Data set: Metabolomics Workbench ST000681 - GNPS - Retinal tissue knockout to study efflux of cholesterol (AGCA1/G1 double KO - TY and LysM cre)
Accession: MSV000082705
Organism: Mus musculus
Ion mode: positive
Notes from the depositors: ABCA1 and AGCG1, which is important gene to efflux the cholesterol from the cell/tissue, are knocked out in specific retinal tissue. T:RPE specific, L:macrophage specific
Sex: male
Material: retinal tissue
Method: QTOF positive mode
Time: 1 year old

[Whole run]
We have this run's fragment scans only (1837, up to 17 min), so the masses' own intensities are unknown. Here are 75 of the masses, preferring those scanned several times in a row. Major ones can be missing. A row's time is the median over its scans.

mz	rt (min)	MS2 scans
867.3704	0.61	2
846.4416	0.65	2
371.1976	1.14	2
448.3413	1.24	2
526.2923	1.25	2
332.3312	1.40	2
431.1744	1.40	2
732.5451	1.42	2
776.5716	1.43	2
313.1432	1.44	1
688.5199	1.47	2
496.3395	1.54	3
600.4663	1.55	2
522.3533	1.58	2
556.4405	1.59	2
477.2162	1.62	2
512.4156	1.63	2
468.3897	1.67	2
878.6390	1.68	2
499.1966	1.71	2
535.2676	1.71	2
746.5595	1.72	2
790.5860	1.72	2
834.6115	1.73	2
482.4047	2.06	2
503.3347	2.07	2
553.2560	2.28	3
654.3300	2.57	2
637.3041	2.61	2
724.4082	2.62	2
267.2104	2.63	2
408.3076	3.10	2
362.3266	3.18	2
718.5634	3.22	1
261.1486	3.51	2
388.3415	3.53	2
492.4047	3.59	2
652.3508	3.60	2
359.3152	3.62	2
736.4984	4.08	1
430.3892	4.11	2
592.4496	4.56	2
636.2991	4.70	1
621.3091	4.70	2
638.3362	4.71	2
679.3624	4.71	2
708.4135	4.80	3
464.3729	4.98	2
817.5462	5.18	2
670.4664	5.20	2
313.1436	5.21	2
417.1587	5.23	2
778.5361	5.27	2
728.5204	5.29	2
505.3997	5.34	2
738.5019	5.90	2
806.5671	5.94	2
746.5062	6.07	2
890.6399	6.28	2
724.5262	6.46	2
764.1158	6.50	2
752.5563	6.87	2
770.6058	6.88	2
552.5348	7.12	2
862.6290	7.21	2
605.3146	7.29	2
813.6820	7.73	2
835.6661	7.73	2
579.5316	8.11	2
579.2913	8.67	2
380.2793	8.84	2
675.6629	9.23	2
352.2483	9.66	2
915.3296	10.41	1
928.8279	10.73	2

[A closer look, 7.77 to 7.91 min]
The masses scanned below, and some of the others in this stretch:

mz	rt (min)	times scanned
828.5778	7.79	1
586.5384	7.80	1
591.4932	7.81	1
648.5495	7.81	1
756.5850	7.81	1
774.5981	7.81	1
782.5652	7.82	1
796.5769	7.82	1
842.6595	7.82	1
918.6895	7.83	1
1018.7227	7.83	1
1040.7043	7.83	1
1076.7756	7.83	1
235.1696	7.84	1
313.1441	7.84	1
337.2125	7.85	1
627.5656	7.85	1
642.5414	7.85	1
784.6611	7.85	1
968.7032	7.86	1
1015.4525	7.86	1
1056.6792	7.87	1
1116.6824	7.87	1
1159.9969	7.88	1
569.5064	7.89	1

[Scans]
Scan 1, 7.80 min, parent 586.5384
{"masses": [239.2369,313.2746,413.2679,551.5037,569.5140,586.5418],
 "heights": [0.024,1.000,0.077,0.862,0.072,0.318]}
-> DG 16:0_16:0, C35H68O5, [M+NH4]+; diacylglycerol by its class-specific fragments.
Peak assignments: 313.2746 C19H37O3+ | 551.5037 C35H67O4+ (loss of H2O + NH3) | 569.5140 C35H69O5+ (loss of NH3) | 586.5418 C35H72NO5+ precursor

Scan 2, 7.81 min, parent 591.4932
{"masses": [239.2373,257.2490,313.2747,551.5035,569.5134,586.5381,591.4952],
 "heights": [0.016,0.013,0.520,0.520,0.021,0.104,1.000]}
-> Appears at about the same time as scan 1, and together they fit one molecule, C35H68O5, as [M+NH4]+ there and [M+Na]+ here. The ion is then C35H68NaO5+.
Peak assignments: 313.2747 C19H37O3+ | 591.4952 C35H68NaO5+ precursor

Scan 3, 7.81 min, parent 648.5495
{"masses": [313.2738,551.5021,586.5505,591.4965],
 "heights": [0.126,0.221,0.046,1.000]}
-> Best ion formula, uncertain: C40H74NO5+.
Peak assignments: 313.2738 C19H37O3+ | 551.5021 C35H67O4+ (loss of C5H7NO) | 591.4965 C37H67O5+ (loss of C3H7N)

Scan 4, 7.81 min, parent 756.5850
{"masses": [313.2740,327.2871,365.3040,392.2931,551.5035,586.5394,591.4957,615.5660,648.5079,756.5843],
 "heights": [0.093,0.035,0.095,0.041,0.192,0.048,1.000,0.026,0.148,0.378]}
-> Best ion formula, uncertain: C43H83NO7P+. (p = 0.58).
Peak assignments: 313.2740 C19H37O3+ | 365.3040 C23H41O3+ | 551.5035 C35H67O4+ | 756.5843 C43H83NO7P+ precursor

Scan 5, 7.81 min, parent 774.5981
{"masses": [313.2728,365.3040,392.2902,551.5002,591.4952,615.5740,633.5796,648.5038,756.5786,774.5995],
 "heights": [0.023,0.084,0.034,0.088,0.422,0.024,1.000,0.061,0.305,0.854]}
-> Lipid: PE 38:1 (C43H84NO8P, [M+H]+).
Peak assignments: 365.3040 C23H41O3+ | 591.4952 C37H67O5+ | 633.5796 C41H77O4+ | 774.5995 C43H85NO8P+ precursor

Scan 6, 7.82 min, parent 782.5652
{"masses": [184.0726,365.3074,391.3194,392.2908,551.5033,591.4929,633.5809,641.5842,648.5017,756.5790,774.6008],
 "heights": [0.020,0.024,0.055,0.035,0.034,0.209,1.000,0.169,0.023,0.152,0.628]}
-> Best ion formula, uncertain: C44H81NO8P+. (p = 0.76).
Peak assignments: 391.3194 C25H43O3+ | 591.4929 C37H68O3P+ | 633.5809 C41H77O4+

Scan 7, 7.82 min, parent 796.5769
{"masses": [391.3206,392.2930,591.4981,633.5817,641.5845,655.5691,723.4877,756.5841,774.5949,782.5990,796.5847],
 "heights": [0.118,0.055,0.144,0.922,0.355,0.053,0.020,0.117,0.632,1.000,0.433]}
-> Appears at about the same time as scan 5, and together they fit one molecule, C43H84NO8P, as [M+H]+ there and [M+Na]+ here. So this ion is probably C43H84NNaO8P+.
Peak assignments: 641.5845 C41H78NaO3+ | 796.5847 C43H84NNaO8P+ precursor

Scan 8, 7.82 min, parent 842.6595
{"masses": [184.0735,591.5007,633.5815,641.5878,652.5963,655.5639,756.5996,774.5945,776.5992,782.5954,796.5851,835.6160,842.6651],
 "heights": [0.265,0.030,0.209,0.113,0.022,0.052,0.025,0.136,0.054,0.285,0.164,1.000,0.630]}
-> Best ion formula, uncertain: C48H93NO8P+. Much of the strong signal is not assigned to this ion.

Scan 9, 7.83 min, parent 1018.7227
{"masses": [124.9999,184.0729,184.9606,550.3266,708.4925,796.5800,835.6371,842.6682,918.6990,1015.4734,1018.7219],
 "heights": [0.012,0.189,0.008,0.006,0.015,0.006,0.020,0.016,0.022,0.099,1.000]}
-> [M+H]+ of PC 54:12, C62H100NO8P. (p = 0.90).
Peak assignments: 124.9999 C2H6O4P+ | 184.0729 C5H15NO4P+ | 1018.7219 C62H101NO8P+ precursor

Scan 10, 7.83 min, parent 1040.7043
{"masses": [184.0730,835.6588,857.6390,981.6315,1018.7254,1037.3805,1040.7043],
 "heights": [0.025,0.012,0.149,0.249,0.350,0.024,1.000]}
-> Comes out with scan 9, and the two masses fit one molecule, C62H100NO8P, as [M+H]+ there and [M+Na]+ here. The ion is then C62H100NNaO8P+.
Peak assignments: 981.6315 C59H91NaO8P+ (loss of C3H9N) | 1040.7043 C62H100NNaO8P+ precursor

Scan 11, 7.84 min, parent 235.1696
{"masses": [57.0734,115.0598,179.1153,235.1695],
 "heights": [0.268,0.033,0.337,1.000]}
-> Best ion formula, uncertain: C15H23O2+.

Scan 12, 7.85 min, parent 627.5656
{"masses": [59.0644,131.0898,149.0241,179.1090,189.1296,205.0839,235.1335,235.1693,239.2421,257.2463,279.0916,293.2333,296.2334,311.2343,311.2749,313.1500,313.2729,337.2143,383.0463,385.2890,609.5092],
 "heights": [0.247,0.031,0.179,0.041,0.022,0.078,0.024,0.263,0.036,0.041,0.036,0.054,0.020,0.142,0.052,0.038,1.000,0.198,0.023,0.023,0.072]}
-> Ion formula C37H75N2O5+; adduct and structure open. This ion alone may not settle the call. (p = 0.94).
Peak assignments: 149.0241 C8H5O3+ | 205.0839 C7H13N2O5+ | 235.1693 C15H23O2+ | 257.2463 C16H33O2+ | 293.2333 C15H33O5+ | 311.2343 C17H31N2O3+ | 311.2749 C23H35+ | 313.2729 C19H37O3+

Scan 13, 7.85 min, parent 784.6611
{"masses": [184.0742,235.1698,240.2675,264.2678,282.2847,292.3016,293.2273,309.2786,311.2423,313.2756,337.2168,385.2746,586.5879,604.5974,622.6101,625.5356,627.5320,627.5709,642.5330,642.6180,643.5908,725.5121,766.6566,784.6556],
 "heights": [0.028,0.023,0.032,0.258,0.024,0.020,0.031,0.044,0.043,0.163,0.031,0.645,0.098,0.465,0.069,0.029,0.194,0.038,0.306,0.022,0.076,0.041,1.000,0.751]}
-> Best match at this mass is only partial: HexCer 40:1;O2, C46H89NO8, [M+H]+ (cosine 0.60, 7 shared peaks). Losses from the precursor: H2O to 766.6566, C6H12O6 to 604.5974.

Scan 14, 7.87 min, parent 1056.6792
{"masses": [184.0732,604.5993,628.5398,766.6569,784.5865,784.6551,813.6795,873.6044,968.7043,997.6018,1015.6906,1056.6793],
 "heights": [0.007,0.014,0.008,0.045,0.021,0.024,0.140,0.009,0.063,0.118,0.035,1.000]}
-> Appears at about the same time as scan 9, and the two masses fit one molecule, C62H100NO8P, as [M+H]+ there and [M+K]+ here. Probably PC 54:12, C62H100NO8P, as [M+K]+. This ion alone may not settle the call. (p = 0.78)

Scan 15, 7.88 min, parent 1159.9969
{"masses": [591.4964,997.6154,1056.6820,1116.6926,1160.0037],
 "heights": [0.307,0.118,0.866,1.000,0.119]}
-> Appears at about the same time as scan 1, and together they fit one molecule, C35H68O5, as [M+NH4]+ there and [2M+Na]+ here. So this ion is probably C70H136NaO10+.

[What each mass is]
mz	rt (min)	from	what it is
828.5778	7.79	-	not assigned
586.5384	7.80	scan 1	DG 16:0_16:0, C35H68O5 [M+NH4]+
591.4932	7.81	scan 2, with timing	probably [M+Na]+ of the molecule that gives 586.5384 (DG 16:0_16:0)
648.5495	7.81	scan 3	tentatively C40H74NO5+
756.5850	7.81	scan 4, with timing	probably [M+H-H2O]+ of the molecule that gives 774.5981 (PE 38:1)
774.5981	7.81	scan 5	PE 38:1, C43H84NO8P [M+H]+
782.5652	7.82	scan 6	tentatively C44H81NO8P+
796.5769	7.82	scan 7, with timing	probably [M+Na]+ of the molecule that gives 774.5981 (PE 38:1)
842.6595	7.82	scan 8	tentatively C48H93NO8P+ (the spectrum may be mixed)
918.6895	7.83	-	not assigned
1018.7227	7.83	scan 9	PC 54:12, C62H100NO8P [M+H]+
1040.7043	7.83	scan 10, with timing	probably [M+Na]+ of the molecule that gives 1018.7227 (PC 54:12)
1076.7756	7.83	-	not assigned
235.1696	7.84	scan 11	tentatively C15H23O2+
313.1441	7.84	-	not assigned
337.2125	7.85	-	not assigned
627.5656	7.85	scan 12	probably C37H75N2O5+
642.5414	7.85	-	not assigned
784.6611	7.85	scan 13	not assigned
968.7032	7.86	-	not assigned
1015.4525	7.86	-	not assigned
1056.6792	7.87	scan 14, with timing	probably [M+K]+ of the molecule that gives 1018.7227 (PC 54:12)
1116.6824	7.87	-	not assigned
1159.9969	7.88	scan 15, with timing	probably [2M+Na]+ of the molecule that gives 586.5384 (DG 16:0_16:0)
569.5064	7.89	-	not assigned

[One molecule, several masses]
- At 7.80 min, 3 masses probably come from one molecule, DG 16:0_16:0 (C35H68O5): 586.5384 [M+NH4]+, 591.4932 [M+Na]+ and 1159.9969 [2M+Na]+.
- At 7.81 min, 3 masses probably come from one molecule, PE 38:1 (C43H84NO8P): 774.5981 [M+H]+, 796.5769 [M+Na]+ and 756.5850 [M+H-H2O]+.
- At 7.83 min, 3 masses probably come from one molecule, PC 54:12 (C62H100NO8P): 1018.7227 [M+H]+, 1040.7043 [M+Na]+ and 1056.6792 [M+K]+.